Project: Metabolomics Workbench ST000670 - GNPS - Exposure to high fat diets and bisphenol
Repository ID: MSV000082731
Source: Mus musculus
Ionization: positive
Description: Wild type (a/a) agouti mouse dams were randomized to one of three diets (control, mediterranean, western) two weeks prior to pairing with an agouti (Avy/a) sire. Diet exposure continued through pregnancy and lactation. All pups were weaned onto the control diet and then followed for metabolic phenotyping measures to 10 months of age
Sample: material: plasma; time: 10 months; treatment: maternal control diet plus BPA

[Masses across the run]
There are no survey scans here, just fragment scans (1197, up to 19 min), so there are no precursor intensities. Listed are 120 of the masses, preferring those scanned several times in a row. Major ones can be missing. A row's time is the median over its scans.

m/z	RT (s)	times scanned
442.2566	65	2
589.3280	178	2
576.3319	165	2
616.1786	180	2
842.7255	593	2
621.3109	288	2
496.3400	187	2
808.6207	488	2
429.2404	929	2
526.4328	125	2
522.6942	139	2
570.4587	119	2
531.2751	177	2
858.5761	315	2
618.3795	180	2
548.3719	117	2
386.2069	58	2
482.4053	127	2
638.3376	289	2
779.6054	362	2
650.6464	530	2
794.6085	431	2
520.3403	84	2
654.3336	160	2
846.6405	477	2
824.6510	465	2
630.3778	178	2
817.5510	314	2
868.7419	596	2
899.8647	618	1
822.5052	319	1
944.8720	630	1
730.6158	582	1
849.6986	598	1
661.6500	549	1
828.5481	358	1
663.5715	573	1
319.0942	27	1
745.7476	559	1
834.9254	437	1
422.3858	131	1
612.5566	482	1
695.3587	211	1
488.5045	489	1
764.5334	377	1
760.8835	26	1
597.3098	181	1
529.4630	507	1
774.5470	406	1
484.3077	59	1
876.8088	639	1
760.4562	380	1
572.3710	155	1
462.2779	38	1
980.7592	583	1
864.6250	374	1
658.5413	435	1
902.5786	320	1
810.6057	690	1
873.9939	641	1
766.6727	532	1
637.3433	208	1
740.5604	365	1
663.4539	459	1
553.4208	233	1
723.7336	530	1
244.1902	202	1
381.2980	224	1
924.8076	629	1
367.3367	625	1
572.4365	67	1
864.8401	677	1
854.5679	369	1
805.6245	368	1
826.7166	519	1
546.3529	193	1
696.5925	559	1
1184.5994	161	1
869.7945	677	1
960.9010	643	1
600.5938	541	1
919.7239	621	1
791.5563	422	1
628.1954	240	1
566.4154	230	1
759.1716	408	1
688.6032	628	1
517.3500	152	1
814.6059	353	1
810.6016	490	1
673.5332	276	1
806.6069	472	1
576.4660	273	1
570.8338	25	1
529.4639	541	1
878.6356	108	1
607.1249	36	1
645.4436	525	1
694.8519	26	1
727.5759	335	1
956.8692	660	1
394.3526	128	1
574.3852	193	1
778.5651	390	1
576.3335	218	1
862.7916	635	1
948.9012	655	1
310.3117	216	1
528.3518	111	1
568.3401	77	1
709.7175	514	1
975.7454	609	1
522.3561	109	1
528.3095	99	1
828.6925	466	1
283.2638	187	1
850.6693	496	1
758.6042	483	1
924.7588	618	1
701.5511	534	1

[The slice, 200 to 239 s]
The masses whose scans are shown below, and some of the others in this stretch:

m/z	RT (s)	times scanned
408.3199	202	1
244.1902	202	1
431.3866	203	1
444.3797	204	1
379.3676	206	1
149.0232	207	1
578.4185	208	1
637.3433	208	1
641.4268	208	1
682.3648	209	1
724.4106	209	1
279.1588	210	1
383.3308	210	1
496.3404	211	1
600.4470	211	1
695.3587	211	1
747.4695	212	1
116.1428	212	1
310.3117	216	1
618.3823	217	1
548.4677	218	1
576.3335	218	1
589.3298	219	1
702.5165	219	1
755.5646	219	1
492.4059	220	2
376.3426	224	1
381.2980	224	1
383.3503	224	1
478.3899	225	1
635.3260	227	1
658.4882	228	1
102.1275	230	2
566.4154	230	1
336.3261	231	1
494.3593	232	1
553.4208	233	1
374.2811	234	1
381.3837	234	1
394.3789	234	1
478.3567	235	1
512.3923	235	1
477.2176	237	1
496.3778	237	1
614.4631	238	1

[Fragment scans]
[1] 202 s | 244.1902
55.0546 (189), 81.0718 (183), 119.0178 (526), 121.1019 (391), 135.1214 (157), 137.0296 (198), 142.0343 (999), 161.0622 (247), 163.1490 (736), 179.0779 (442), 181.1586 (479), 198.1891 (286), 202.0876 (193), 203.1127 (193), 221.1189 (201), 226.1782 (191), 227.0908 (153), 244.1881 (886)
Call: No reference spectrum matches. No confident formula. Neutral losses: H2O to 226.1782. Small ions: 55.0546 C4H7+.

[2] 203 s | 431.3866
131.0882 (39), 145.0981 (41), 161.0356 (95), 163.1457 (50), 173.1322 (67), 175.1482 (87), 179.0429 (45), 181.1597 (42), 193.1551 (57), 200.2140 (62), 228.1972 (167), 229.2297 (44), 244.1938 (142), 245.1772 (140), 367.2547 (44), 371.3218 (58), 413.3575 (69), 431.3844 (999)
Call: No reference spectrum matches. Formula candidates: C24H51N2O4+, score 0.17.

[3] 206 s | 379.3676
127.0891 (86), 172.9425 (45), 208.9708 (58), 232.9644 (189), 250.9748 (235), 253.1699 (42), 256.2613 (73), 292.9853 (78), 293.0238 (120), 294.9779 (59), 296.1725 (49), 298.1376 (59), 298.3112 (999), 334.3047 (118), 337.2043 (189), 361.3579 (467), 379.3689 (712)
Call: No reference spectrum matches. Formula candidates: C24H47N2O+, score 0.85. Top candidate: [M+H]+ of C24H46N2O. Under C24H47N2O+: fragment formulas: 361.3579 C24H45N2+, 298.3112 C19H40NO+, 256.2613 C16H34NO+. Neutral losses: H2O to 361.3579.

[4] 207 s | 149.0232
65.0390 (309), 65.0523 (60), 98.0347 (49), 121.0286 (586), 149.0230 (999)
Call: Ion formula C8H5O3+; adduct and structure open. May be an in-source fragment. Estimated probability 1.00.
Peaks:
  m/z 65.0390 C5H5+ (C3O3 lost)
  m/z 121.0286 C7H5O2+ (CO lost)
  m/z 149.0230 precursor

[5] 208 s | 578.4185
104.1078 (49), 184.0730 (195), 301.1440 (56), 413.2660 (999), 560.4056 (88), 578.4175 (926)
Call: Probably PC O-22:1, C30H60NO7P, as [M+H]+. Estimated probability 0.73.
Peaks:
  m/z 104.1078 C5H14NO+
  m/z 184.0730 C5H15NO4P+
  m/z 413.2660 C19H42O7P+
  m/z 560.4056 C30H59NO6P+ (H2O lost)
  m/z 578.4175 precursor

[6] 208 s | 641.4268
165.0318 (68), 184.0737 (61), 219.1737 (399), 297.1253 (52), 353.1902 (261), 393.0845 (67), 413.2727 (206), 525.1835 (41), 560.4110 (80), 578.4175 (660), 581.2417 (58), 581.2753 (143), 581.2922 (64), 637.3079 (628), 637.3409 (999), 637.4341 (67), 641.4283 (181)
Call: Tentative composition C32H63N2NaO7P+. This ion alone may not settle the call. Much of the strong signal is not assigned to this ion.

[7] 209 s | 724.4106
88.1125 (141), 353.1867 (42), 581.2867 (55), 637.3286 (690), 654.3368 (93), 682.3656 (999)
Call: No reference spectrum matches. No confident formula. Neutral losses: C3H6 to 682.3656. Small ions: 88.1125 C5H14N+.

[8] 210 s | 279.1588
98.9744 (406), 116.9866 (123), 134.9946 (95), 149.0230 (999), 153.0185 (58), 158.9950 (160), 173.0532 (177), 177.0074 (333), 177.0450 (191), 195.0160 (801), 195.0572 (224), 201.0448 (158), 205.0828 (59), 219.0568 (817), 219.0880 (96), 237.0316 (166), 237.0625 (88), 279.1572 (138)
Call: Ion formula C16H23O4+; adduct and structure open. May be an in-source fragment.

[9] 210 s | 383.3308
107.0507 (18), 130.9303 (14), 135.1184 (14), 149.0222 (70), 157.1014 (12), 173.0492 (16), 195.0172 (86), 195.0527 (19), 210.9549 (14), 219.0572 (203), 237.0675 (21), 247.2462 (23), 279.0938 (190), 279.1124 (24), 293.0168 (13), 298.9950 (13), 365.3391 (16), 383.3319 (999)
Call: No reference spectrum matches. No confident formula. Small ions: 157.1014 C12H13+, 135.1184 C10H15+.

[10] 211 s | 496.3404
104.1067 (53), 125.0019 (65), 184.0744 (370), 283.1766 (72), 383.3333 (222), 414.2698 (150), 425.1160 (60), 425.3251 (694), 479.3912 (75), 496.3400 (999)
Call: Lipid: LPC 16:0 (C24H50NO7P, [M+H]+).
Peaks:
  m/z 104.1067 C5H14NO+
  m/z 496.3400 precursor

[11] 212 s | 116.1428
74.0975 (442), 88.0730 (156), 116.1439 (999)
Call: Tentative composition C7H18N+. Estimated probability 0.55. Likely class: Organonitrogen compounds.
Possible structures for C7H17N [M+H]+ (probability):
  Tuaminoheptane, CCCCCC(C)N: 0.31
  Heptylamine, CCCCCCCN: 0.03
  other: 0.66
Peaks:
  m/z 74.0975 C4H12N+ (C3H6 lost)
  m/z 116.1439 precursor

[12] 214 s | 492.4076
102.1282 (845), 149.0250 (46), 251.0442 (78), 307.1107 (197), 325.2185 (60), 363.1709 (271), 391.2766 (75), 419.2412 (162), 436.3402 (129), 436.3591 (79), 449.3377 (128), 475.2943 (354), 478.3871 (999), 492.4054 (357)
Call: Tentative composition C30H54NO4+. A better scan would help confirm this. Estimated probability 0.78.
Peaks:
  m/z 102.1282 C6H16N+
  m/z 436.3402 C26H46NO4+ (C4H8 lost)
  m/z 478.3871 C29H52NO4+ (CH2 lost)
  m/z 492.4054 precursor

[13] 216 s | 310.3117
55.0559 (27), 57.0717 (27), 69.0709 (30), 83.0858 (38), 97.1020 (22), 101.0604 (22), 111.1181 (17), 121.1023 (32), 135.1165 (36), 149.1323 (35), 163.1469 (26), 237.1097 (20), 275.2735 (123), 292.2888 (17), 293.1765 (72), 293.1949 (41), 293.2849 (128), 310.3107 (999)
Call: Probably FA 20:1 amide, C20H39NO, as [M+H]+. Estimated probability 0.76.
Peaks:
  m/z 69.0709 C5H9+
  m/z 83.0858 C6H11+
  m/z 97.1020 C7H13+
  m/z 111.1181 C8H15+
  m/z 121.1023 C9H13+
  m/z 135.1165 C10H15+
  m/z 149.1323 C11H17+
  m/z 163.1469 C12H19+
  m/z 275.2735 C20H35+ (H2O + NH3 lost)
  m/z 293.2849 C20H37O+ (NH3 lost)
  m/z 310.3107 precursor

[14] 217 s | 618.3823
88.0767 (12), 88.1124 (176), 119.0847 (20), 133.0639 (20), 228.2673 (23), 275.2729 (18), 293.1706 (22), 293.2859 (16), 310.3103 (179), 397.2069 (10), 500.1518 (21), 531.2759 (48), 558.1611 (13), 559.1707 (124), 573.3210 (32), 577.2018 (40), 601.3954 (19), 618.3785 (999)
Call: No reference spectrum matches. No confident formula. Neutral losses: C2H7N to 573.3210. Small ions: 88.1124 C5H14N+, 88.0767 C4H10NO+.

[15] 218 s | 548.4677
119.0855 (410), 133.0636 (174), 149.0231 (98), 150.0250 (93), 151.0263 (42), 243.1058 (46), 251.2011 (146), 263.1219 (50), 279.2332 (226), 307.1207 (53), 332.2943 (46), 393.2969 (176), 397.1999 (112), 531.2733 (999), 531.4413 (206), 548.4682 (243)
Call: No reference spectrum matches. No confident formula. Neutral losses: NH3 to 531.4413. Small ions: 119.0855 C9H11+.

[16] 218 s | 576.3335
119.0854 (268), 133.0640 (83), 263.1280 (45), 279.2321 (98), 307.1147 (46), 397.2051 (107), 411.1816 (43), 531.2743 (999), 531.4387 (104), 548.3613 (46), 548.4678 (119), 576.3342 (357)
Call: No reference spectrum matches. Formula candidates: C35H46NO6+, score 0.15; C28H51NO9P+, score 0.14. Neutral losses: C2H7N to 531.2743.

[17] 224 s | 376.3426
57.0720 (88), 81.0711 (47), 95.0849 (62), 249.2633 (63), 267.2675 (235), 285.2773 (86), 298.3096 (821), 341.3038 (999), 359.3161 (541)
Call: Ion formula C21H46NO4+; adduct and structure open. Estimated probability 1.00. Likely class: Glycerolipids.
Peaks:
  m/z 81.0711 C6H9+
  m/z 95.0849 C7H11+
  m/z 267.2675 C18H35O+
  m/z 285.2773 C18H37O2+ (C3H9NO2 lost)
  m/z 298.3096 C19H40NO+ (C2H6O3 lost)
  m/z 341.3038 C21H41O3+ (H2O + NH3 lost)
  m/z 359.3161 C21H43O4+ (NH3 lost)

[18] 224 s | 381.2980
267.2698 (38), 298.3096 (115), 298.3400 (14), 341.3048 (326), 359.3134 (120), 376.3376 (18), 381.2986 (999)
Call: A weak lead: MG 18:0, C21H42O4, [M+Na]+. This ion alone may not settle the call. Estimated probability 0.59.
Peaks:
  m/z 267.2698 C18H35O+
  m/z 341.3048 C21H41O3+ (HNaO lost)
  m/z 381.2986 precursor

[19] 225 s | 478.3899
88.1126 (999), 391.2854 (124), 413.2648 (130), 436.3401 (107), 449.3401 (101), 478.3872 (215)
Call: Tentative composition C29H52NO4+. Estimated probability 0.83.
Peaks:
  m/z 88.1126 C5H14N+
  m/z 391.2854 C24H39O4+ (C5H13N lost)
  m/z 436.3401 C26H46NO4+ (C3H6 lost)
  m/z 478.3872 precursor

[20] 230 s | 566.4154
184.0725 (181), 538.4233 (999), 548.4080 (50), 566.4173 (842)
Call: Probably LPC 21:0, C29H60NO7P, as [M+H]+. Estimated probability 0.71.
Peaks:
  m/z 184.0725 C5H15NO4P+
  m/z 538.4233 C28H61NO6P+ (CO lost)
  m/z 548.4080 C29H59NO6P+ (H2O lost)
  m/z 566.4173 precursor

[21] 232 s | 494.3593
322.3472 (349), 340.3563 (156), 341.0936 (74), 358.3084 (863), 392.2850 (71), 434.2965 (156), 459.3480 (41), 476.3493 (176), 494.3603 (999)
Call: Ion formula C25H53NO6P+; adduct and structure open. A better scan would help confirm this.

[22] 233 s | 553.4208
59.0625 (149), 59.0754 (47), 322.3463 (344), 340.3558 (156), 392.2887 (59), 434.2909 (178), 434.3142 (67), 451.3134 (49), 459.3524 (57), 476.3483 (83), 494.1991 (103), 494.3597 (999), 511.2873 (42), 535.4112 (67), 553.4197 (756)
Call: Tentative composition C31H57N2O6+. This ion alone may not settle the call. Estimated probability 0.54.
Peaks:
  m/z 322.3463 C22H44N+
  m/z 340.3558 C22H46NO+
  m/z 451.3134 C25H43N2O5+
  m/z 535.4112 C31H55N2O5+ (H2O lost)
  m/z 553.4197 precursor

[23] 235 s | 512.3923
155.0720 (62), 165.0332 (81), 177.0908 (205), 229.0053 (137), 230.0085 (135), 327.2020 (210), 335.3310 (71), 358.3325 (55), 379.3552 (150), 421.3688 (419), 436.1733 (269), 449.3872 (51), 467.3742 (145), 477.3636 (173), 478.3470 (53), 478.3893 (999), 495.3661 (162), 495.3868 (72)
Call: Tentative composition C29H54NO6+. A better scan would help confirm this.

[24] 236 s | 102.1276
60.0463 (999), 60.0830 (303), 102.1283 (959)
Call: Tentative composition C6H16N+.

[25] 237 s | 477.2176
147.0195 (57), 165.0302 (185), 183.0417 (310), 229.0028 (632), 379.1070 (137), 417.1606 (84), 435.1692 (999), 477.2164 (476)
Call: Tentative composition C22H39O7P2+. Estimated probability 0.74. Likely class: Benzene and substituted derivatives.
Peaks:
  m/z 147.0195 C5H8O3P+
  m/z 165.0302 C5H10O4P+
  m/z 229.0028 C5H11O6P2+
  m/z 379.1070 C15H25O7P2+ (C7H14 lost)
  m/z 417.1606 C19H31O6P2+ (C3H8O lost)
  m/z 435.1692 C19H33O7P2+ (C3H6 lost)
  m/z 477.2164 precursor

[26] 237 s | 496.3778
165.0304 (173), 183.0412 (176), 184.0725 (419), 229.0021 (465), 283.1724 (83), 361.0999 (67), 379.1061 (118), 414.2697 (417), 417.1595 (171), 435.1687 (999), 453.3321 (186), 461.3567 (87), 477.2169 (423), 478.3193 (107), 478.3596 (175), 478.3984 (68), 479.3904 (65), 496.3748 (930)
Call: Likely formula C25H54NO6P ([M+H]+, ion C25H55NO6P+).

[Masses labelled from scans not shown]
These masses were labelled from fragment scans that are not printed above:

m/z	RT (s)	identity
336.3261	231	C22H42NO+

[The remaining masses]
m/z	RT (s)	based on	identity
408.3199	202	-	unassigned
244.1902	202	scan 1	unassigned
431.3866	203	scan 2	unassigned
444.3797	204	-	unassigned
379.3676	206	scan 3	unassigned
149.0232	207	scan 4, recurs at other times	C8H5O3+ (perhaps background, or a peak's tail)
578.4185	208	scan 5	likely PC O-22:1, C30H60NO7P [M+H]+
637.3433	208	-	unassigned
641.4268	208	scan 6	tentatively C32H63N2NaO7P+ (the spectrum may be mixed)
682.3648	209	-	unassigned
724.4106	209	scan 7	unassigned
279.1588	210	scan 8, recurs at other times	probably C16H23O4+ (perhaps background, or a peak's tail)
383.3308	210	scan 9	unassigned
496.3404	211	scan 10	LPC 16:0, C24H50NO7P [M+H]+
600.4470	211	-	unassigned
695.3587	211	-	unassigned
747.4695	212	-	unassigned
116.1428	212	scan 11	tentatively C7H18N+
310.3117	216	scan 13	likely FA 20:1 amide, C20H39NO [M+H]+
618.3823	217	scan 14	unassigned
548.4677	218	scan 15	unassigned
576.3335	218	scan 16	unassigned
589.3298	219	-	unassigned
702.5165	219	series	likely an ethoxylated polymer, in a series with steps of C2H4O
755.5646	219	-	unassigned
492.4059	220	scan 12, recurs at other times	tentatively C30H54NO4+ (perhaps background, or a peak's tail)
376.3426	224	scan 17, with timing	probably [M+NH4]+ of the molecule that gives 381.2980 (tentatively MG 18:0)
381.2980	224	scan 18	tentatively MG 18:0, C21H42O4 [M+Na]+
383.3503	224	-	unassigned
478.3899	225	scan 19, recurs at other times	tentatively C29H52NO4+ (perhaps background, or a peak's tail)
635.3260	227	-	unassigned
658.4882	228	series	likely an ethoxylated polymer, in a series with steps of C2H4O
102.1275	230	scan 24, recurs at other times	tentatively C6H16N+ (perhaps background, or a peak's tail)
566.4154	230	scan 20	likely LPC 21:0, C29H60NO7P [M+H]+
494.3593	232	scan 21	probably C25H53NO6P+
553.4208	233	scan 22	tentatively C31H57N2O6+
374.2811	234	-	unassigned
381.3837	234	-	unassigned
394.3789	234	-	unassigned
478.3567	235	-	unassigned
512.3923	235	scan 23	tentatively C29H54NO6+
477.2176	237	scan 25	tentatively C22H39O7P2+
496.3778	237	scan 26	probably C25H54NO6P [M+H]+
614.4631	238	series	likely an ethoxylated polymer, in a series with steps of C2H4O

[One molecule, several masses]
- At 224 s, 2 masses probably come from one molecule, tentatively MG 18:0 (C21H42O4): 381.2980 [M+Na]+ and 376.3426 [M+NH4]+.